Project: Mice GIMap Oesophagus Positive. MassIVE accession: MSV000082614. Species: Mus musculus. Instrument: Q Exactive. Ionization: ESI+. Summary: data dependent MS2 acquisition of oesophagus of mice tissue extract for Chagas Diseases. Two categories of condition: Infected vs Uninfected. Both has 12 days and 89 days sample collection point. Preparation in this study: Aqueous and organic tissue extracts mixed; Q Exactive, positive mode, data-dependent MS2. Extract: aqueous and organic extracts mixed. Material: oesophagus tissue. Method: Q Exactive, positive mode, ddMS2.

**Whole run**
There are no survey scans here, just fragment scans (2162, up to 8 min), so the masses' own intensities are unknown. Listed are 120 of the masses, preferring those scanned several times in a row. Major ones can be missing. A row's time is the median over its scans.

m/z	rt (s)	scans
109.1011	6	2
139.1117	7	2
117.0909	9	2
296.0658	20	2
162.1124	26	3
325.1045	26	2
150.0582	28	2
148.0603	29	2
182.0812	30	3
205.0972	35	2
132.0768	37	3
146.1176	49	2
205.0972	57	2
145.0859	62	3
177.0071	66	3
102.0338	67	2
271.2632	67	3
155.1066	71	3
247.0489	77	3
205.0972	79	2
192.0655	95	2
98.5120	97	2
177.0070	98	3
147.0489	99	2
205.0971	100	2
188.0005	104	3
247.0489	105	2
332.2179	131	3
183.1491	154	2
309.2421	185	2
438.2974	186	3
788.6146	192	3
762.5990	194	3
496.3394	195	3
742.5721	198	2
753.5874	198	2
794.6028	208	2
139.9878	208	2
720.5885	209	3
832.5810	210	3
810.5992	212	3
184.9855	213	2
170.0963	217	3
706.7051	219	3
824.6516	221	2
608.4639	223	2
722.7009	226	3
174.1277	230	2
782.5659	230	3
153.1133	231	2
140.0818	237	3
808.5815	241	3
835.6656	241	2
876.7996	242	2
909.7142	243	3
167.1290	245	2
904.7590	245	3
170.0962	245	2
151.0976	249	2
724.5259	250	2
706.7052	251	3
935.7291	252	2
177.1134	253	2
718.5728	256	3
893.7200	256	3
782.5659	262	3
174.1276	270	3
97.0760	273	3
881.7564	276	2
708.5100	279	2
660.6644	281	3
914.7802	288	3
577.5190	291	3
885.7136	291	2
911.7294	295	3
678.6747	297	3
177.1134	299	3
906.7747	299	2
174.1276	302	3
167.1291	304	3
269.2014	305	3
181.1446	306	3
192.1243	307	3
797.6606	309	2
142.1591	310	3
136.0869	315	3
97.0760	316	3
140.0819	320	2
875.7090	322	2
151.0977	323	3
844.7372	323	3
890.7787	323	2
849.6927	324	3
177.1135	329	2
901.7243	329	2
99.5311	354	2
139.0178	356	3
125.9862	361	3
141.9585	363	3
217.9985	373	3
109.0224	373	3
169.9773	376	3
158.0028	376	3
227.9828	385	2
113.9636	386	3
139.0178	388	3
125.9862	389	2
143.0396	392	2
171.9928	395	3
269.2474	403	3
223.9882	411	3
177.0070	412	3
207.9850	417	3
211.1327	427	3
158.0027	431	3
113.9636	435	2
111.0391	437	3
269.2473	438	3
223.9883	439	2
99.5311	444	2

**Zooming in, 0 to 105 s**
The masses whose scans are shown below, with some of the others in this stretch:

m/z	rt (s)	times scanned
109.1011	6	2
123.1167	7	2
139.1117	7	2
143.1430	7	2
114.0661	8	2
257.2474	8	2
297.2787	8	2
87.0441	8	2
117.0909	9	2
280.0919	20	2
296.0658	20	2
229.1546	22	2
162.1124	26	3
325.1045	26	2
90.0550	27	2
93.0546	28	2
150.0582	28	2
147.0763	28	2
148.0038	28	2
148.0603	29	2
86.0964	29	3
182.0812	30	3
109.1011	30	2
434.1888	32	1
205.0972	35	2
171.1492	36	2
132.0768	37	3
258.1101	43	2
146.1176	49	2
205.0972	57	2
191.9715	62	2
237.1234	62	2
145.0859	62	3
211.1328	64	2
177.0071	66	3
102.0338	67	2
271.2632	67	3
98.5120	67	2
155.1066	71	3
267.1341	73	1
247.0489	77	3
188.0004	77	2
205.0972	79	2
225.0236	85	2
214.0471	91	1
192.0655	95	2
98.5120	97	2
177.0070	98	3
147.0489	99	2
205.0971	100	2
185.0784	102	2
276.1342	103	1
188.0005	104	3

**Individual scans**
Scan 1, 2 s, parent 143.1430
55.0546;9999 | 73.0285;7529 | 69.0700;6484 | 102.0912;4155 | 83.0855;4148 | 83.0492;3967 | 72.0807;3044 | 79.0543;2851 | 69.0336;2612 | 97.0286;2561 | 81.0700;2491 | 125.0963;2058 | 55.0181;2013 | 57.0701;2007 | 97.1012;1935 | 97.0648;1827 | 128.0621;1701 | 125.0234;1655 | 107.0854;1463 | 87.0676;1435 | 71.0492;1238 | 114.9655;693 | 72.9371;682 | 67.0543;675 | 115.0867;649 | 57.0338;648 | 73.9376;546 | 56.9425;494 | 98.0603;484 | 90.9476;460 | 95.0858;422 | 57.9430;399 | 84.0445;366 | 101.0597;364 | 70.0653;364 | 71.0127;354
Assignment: Ion C9H19O+, likely [M+H]+ of C9H18O; structure open.

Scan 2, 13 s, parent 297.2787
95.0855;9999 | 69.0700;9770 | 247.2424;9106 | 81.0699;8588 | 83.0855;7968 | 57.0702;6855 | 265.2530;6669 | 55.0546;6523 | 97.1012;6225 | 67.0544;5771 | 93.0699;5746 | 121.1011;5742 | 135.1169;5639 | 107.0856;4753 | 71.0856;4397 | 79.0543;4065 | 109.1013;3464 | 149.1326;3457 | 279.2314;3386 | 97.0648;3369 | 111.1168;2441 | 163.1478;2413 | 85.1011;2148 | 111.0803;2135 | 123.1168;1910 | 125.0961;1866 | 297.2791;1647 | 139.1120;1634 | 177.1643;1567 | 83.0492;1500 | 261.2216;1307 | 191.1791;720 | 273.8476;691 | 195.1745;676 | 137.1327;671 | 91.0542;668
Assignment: A weak lead: FA 18:1 methyl ester, C19H36O2, [M+H]+.
Peaks:
  m/z 55.0546 C4H7+
  m/z 57.0702 C4H9+
  m/z 67.0544 C5H7+
  m/z 69.0700 C5H9+
  m/z 71.0856 C5H11+
  m/z 79.0543 C6H7+
  m/z 81.0699 C6H9+
  m/z 83.0492 C5H7O+
  m/z 83.0855 C6H11+
  m/z 85.1011 C6H13+
  m/z 91.0542 C7H7+
  m/z 93.0699 C7H9+
  m/z 95.0855 C7H11+
  m/z 97.0648 C6H9O+
  m/z 97.1012 C7H13+
  m/z 107.0856 C8H11+
  m/z 109.1013 C8H13+
  m/z 111.0803 C7H11O+
  m/z 111.1168 C8H15+
  m/z 121.1011 C9H13+
  m/z 123.1168 C9H15+
  m/z 125.0961 C8H13O+
  m/z 135.1169 C10H15+
  m/z 137.1327 C10H17+
  m/z 139.1120 C9H15O+
  m/z 149.1326 C11H17+
  m/z 163.1478 C12H19+
  m/z 195.1745 C13H23O+
  m/z 247.2424 C18H31+
  m/z 265.2530 C18H33O+ (loss of CH4O)
  m/z 297.2791 C19H37O2+ (precursor)

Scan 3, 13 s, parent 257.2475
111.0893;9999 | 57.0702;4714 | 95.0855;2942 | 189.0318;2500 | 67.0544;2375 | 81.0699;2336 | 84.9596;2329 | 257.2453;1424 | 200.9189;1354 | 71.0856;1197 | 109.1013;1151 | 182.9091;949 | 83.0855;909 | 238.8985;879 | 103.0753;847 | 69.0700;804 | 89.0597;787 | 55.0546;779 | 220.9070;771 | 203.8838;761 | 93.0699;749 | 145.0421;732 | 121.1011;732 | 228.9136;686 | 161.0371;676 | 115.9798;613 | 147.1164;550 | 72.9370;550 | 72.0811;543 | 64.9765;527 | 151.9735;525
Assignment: Composition C16H33O2+; not identified further.

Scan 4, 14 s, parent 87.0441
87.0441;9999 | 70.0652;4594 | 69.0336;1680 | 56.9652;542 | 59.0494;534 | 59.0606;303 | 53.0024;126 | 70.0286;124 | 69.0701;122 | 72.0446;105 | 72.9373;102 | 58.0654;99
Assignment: Mass differences fit H2O to 69.0336, CO to 59.0494. Fragments with one fitting formula: 69.0336 C4H5O+, 59.0494 C3H7O+.

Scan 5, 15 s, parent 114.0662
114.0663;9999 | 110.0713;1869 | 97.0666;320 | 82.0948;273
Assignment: Composition C4H8N3O+; not identified further. A better scan would help confirm this.

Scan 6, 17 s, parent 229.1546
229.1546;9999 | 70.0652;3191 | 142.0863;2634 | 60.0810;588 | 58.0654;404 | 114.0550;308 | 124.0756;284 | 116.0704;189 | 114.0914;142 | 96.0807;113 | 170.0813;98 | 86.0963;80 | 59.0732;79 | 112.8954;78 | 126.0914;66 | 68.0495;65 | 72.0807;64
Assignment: [M]+ of C11H21N2O3; best candidate, uncertain: Tmap, CC(C(=O)N1CCCC1C(=O)[O-])[N+](C)(C)C. Class: Carboxylic acids and derivatives.
Peaks:
  m/z 58.0654 C3H8N+
  m/z 60.0810 C3H10N+
  m/z 70.0652 C4H8N+
  m/z 114.0550 C5H8NO2+
  m/z 114.0914 C6H12NO+
  m/z 116.0704 C5H10NO2+
  m/z 124.0756 C7H10NO+
  m/z 142.0863 C7H12NO2+ (loss of C4H9NO)
  m/z 229.1546 C11H21N2O3+ (precursor)
Candidates for C11H20N2O3 [M]+, with the chance of each:
  Tmap, CC(C(=O)N1CCCC1C(=O)[O-])[N+](C)(C)C: 0.70
  none of these: 0.30

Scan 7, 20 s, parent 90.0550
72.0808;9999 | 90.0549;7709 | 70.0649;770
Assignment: Composition C3H8NO2+; not identified further.

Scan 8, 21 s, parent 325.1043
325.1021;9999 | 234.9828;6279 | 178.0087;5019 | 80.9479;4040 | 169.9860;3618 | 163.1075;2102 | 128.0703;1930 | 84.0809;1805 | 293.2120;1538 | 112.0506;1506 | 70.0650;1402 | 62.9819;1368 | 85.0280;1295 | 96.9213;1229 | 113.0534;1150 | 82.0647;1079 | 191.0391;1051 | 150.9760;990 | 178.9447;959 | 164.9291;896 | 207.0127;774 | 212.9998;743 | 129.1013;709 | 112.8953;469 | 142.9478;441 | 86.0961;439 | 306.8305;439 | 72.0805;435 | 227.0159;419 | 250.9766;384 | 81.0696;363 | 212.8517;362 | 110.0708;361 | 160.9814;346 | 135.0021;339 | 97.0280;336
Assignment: Fragments with one fitting formula: 163.1075 C6H15N2O3+, 128.0703 C6H10NO2+, 112.0506 C4H6N3O+, 110.0708 C5H8N3+, 97.0280 C5H5O2+, 86.0961 C5H12N+, 85.0280 C4H5O2+, 84.0809 C5H10N+, 82.0647 C5H8N+, 81.0696 C6H9+, 72.0805 C4H10N+, 70.0650 C4H8N+. Commonly read as 84.0809 (lysine or pipecolate immonium), 70.0650 (proline immonium), though other structures fit.

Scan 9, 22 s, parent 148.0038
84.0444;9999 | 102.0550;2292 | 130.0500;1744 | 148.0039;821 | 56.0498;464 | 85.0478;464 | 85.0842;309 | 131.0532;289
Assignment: Composition C2H7NNaO3S+; not identified further. This ion alone may not settle the call. Some main peaks are unassigned, so the spectrum may be mixed.

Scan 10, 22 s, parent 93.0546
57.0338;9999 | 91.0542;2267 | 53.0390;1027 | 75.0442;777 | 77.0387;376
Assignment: Likely Glycerol, OCC(O)CO (C3H8O3, [M+H]+). Class: Organooxygen compounds.
Peaks:
  m/z 57.0338 C3H5O+ (loss of 2 H2O)
  m/z 75.0442 C3H7O2+ (loss of H2O)
Candidates for C3H8O3 [M+H]+, with the chance of each:
  Glycerol, OCC(O)CO: 0.70
  none of these: 0.30

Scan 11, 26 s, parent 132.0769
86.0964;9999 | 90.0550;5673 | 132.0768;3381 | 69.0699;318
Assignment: Composition C4H10N3O2+; not identified further. Some main peaks are unassigned, so the spectrum may be mixed.

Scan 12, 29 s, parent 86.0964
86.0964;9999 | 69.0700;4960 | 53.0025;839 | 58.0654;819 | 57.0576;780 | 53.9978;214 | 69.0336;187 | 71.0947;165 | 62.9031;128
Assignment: Ion C5H12N+, likely [M+H]+ of C5H11N; structure open.
Peaks:
  m/z 58.0654 C3H8N+ (loss of C2H4)
  m/z 69.0700 C5H9+ (loss of NH3)
  m/z 86.0964 C5H12N+ (precursor)
Candidates for C5H11N [M+H]+, with the chance of each:
  pentan-2-imine, CCCC(C)=N: 0.11
  Piperidine, C1CCNCC1: 0.10
  none of these: 0.79

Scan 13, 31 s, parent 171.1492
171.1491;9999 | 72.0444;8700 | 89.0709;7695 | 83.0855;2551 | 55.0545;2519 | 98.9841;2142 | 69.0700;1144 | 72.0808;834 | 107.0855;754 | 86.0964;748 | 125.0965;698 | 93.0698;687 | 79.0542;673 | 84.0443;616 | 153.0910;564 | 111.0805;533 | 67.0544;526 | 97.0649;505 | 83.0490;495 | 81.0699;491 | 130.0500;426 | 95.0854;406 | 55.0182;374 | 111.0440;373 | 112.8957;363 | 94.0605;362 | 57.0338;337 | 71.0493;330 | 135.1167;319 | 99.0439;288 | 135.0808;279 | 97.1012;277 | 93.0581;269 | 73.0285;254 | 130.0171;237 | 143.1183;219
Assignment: Ion C9H19N2O+, likely [M+H]+ of C9H18N2O; structure open.
Peaks:
  m/z 55.0182 C3H3O+
  m/z 55.0545 C4H7+
  m/z 67.0544 C5H7+
  m/z 69.0700 C5H9+
  m/z 72.0444 C3H6NO+ (loss of C6H13N)
  m/z 72.0808 C4H10N+ (loss of C5H9NO)
  m/z 79.0542 C6H7+
  m/z 81.0699 C6H9+ (loss of C3H10N2O)
  m/z 83.0490 C5H7O+ (loss of C4H12N2)
  m/z 83.0855 C6H11+ (loss of C3H8N2O)
  m/z 84.0443 C4H6NO+ (loss of C5H13N)
  m/z 86.0964 C5H12N+ (loss of C4H7NO)
  m/z 89.0709 C3H9N2O+ (loss of C6H10)
  m/z 93.0698 C7H9+
  m/z 95.0854 C7H11+ (loss of C2H8N2O)
  m/z 97.0649 C6H9O+ (loss of C3H10N2)
  m/z 107.0855 C8H11+
  m/z 111.0805 C7H11O+ (loss of C2H8N2)
  m/z 125.0965 C8H13O+ (loss of CH6N2)
  m/z 171.1491 C9H19N2O+ (precursor)
Candidates for C9H18N2O [M+H]+, with the chance of each:
  3-Cyclohexyl-1,1-dimethylurea, CN(C)C(=O)NC1CCCCC1: 0.36
  none of these: 0.64

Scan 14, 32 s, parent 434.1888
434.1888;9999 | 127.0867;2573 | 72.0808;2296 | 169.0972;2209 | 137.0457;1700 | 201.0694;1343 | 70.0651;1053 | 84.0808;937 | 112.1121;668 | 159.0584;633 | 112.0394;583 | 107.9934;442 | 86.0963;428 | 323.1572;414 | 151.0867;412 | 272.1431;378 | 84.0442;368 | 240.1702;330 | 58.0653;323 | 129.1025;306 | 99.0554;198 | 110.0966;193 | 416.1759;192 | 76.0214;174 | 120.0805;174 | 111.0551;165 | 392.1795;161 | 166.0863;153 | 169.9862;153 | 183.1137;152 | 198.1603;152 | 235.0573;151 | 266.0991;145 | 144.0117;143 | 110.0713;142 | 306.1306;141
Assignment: Ion C17H32N5O4S2+, likely [M+H]+ of C17H31N5O4S2; structure open.
Peaks:
  m/z 58.0653 C3H8N+
  m/z 70.0651 C4H8N+
  m/z 72.0808 C4H10N+
  m/z 76.0214 C2H6NS+
  m/z 84.0442 C4H6NO+
  m/z 84.0808 C5H10N+
  m/z 86.0963 C5H12N+
  m/z 99.0554 C4H7N2O+
  m/z 107.9934 C2H6NS2+
  m/z 110.0713 C5H8N3+
  m/z 110.0966 C7H12N+
  m/z 111.0551 C5H7N2O+
  m/z 112.0394 C5H6NO2+
  m/z 112.1121 C7H14N+
  m/z 120.0805 C8H10N+
  m/z 127.0867 C6H11N2O+
  m/z 129.1025 C6H13N2O+
  m/z 144.0117 C5H6NO2S+
  m/z 151.0867 C8H11N2O+
  m/z 159.0584 C6H11N2OS+
  m/z 166.0863 C9H12NO2+
  m/z 169.0972 C8H13N2O2+
  m/z 183.1137 C9H15N2O2+
  m/z 198.1603 C10H20N3O+
  m/z 240.1702 C12H22N3O2+
  m/z 266.0991 C9H20N3O2S2+
  m/z 272.1431 C12H22N3O2S+
  m/z 306.1306 C12H24N3O2S2+
  m/z 323.1572 C12H27N4O2S2+
  m/z 434.1888 C17H32N5O4S2+ (precursor)

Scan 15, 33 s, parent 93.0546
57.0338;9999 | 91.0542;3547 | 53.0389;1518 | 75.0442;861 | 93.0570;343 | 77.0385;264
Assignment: Likely Glycerol, OCC(O)CO (C3H8O3, [M+H]+).
Peaks:
  m/z 57.0338 C3H5O+ (loss of 2 H2O)
  m/z 75.0442 C3H7O2+ (loss of H2O)
Candidates for C3H8O3 [M+H]+, with the chance of each:
  Glycerol, OCC(O)CO: 0.70
  none of these: 0.30

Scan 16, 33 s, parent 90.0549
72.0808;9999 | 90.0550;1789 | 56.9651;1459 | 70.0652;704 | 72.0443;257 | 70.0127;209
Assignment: Composition C3H8NO2+; not identified further. Some main peaks are unassigned, so the spectrum may be mixed.

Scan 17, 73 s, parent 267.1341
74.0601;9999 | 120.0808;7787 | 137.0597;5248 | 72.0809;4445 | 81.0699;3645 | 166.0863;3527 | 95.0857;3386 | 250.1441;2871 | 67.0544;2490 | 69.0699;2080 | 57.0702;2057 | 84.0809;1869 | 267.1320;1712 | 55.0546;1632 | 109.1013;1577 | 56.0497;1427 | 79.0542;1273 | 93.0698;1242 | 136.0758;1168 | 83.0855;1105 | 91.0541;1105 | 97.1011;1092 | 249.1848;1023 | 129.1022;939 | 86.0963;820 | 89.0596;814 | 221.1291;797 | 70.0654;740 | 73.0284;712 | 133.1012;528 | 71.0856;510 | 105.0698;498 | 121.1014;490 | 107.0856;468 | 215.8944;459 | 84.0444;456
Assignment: [M+H]+ of C13H18N2O4; probably H-Thr-Phe-OH, CC(O)C(N)C(=O)NC(Cc1ccccc1)C(=O)O or a near isomer. Class: Carboxylic acids and derivatives.
Peaks:
  m/z 55.0546 C4H7+
  m/z 56.0497 C3H6N+
  m/z 57.0702 C4H9+
  m/z 67.0544 C5H7+
  m/z 69.0699 C5H9+
  m/z 70.0654 C4H8N+
  m/z 71.0856 C5H11+
  m/z 72.0809 C4H10N+
  m/z 73.0284 C3H5O2+
  m/z 74.0601 C3H8NO+
  m/z 79.0542 C6H7+
  m/z 81.0699 C6H9+
  m/z 83.0855 C6H11+
  m/z 84.0444 C4H6NO+
  m/z 84.0809 C5H10N+
  m/z 86.0963 C5H12N+
  m/z 89.0596 C4H9O2+
  m/z 91.0541 C7H7+
  m/z 93.0698 C7H9+
  m/z 95.0857 C7H11+
  m/z 97.1011 C7H13+
  m/z 105.0698 C8H9+
  m/z 107.0856 C8H11+
  m/z 109.1013 C8H13+
  m/z 120.0808 C8H10N+
  m/z 121.1014 C9H13+
  m/z 129.1022 C6H13N2O+
  m/z 133.1012 C10H13+
  m/z 136.0758 C8H10NO+
  m/z 137.0597 C8H9O2+
  m/z 166.0863 C9H12NO2+
  m/z 221.1291 C12H17N2O2+ (loss of CH2O2)
  m/z 267.1320 C13H19N2O4+ (precursor)

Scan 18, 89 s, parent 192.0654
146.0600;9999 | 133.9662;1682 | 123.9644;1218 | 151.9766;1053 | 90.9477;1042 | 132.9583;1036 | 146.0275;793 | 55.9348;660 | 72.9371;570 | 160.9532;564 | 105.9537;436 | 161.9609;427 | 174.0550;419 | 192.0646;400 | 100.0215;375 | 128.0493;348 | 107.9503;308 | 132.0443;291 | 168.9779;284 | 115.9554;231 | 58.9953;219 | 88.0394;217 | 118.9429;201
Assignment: Tentatively 5-hydroxyindole-3-acetic acid, O=C(O)Cc1c[nH]c2ccc(O)cc12 or a related isomer (C10H9NO3, [M+H]+).
Peaks:
  m/z 146.0600 C9H8NO+ (loss of CH2O2)
  m/z 174.0550 C10H8NO2+ (loss of H2O)
  m/z 192.0646 C10H10NO3+ (precursor)
Candidates for C10H9NO3 [M+H]+, with the chance of each:
  5-hydroxyindole-3-acetic acid, O=C(O)Cc1c[nH]c2ccc(O)cc12: 0.36
  (2-oxo-2,3-dihydro-1H-indol-3-yl)acetic acid, O=C(O)CC1C(O)=Nc2ccccc21: 0.07
  none of these: 0.57

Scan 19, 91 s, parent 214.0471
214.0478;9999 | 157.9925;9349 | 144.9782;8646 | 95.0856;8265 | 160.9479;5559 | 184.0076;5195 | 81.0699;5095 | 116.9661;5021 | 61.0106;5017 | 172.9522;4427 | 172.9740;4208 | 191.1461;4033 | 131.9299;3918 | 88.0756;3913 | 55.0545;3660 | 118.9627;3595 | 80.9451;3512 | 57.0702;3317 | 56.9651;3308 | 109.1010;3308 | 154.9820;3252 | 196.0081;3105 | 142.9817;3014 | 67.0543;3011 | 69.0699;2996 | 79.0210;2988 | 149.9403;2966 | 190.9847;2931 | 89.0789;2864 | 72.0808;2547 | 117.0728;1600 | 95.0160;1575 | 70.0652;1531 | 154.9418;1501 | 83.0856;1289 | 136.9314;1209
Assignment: Appears at about the same time as scan 18, and the two masses fit one molecule, C10H9NO3, as [M+H]+ there and [M+Na]+ here. So this ion is probably C10H9NNaO3+.

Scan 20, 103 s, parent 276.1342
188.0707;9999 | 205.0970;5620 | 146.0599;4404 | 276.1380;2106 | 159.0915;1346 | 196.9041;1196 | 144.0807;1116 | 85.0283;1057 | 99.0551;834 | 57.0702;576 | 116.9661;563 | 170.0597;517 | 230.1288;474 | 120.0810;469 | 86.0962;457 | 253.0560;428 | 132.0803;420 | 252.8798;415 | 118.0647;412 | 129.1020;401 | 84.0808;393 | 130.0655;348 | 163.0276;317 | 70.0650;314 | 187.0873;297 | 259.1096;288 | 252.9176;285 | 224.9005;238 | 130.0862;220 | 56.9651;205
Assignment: [M+H]+ of C14H17N3O3; probably Alanyl-tryptophan, CC(N)C(=O)NC(Cc1c[nH]c2ccccc12)C(=O)O or a near isomer. Class: Carboxylic acids and derivatives.
Peaks:
  m/z 57.0702 C4H9+
  m/z 85.0283 C4H5O2+
  m/z 86.0962 C5H12N+
  m/z 99.0551 C4H7N2O+
  m/z 118.0647 C8H8N+
  m/z 120.0810 C8H10N+
  m/z 129.1020 C6H13N2O+
  m/z 132.0803 C9H10N+
  m/z 144.0807 C10H10N+
  m/z 146.0599 C9H8NO+
  m/z 159.0915 C10H11N2+
  m/z 170.0597 C11H8NO+
  m/z 188.0707 C11H10NO2+ (loss of C3H8N2O)
  m/z 205.0970 C11H13N2O2+ (loss of C3H5NO)
  m/z 230.1288 C13H16N3O+ (loss of CH2O2)

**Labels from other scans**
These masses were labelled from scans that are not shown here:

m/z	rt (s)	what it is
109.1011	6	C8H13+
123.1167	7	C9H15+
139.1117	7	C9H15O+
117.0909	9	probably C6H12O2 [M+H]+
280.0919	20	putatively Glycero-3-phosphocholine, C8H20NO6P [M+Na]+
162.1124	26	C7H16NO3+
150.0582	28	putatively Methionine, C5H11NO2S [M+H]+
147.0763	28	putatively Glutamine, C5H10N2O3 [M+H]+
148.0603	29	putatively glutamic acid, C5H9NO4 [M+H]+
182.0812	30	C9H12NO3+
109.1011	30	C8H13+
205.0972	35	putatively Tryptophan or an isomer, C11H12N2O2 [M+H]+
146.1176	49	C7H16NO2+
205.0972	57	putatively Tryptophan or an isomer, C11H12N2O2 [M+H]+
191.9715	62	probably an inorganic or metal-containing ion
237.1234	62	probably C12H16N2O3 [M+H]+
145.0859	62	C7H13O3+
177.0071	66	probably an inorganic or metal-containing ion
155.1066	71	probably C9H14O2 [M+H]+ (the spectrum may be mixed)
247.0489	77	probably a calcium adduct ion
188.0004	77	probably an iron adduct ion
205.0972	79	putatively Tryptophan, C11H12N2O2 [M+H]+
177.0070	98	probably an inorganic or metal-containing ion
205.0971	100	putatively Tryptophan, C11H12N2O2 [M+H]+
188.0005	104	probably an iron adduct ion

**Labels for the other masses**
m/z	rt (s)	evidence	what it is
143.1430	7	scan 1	probably C9H18O [M+H]+
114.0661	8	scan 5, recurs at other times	probably C4H8N3O+ (perhaps background, or a peak's tail)
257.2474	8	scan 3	probably C16H33O2+
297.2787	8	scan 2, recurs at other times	tentatively FA 18:1 methyl ester, C19H36O2 [M+H]+ (perhaps background, or a peak's tail)
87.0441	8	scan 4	unknown
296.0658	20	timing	probably [M+K]+ of the molecule that gives 280.0919 (putatively Glycero-3-phosphocholine)
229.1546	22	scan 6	tentatively Tmap, C11H21N2O3 [M]+
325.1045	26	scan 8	unknown
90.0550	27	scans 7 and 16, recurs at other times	probably C3H8NO2+ (perhaps background, or a peak's tail)
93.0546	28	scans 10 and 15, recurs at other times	likely Glycerol, C3H8O3 [M+H]+ (perhaps background, or a peak's tail)
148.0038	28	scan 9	probably C2H7NNaO3S+ (the spectrum may be mixed)
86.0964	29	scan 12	probably C5H11N [M+H]+
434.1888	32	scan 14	probably C17H31N5O4S2 [M+H]+
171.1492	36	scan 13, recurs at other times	probably C9H18N2O [M+H]+ (perhaps background, or a peak's tail)
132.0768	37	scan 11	probably C4H10N3O2+ (the spectrum may be mixed)
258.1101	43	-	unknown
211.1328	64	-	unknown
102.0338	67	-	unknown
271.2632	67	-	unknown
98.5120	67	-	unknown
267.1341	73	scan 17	likely H-Thr-Phe-OH or an isomer, C13H18N2O4 [M+H]+
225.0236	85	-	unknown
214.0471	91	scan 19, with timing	probably [M+Na]+ of the molecule that gives 192.0655 (tentatively 5-hydroxyindole-3-acetic acid or an isomer)
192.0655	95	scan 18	tentatively 5-hydroxyindole-3-acetic acid or an isomer, C10H9NO3 [M+H]+
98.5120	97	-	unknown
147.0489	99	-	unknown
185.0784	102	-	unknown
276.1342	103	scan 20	likely Alanyl-tryptophan or an isomer, C14H17N3O3 [M+H]+

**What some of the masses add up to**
- At 20 s, 2 masses probably come from one molecule, putatively Glycero-3-phosphocholine (C8H20NO6P): 280.0919 [M+Na]+ and 296.0658 [M+K]+.
- At 95 s, 2 masses probably come from one molecule, tentatively 5-hydroxyindole-3-acetic acid or an isomer (C10H9NO3): 192.0655 [M+H]+ and 214.0471 [M+Na]+.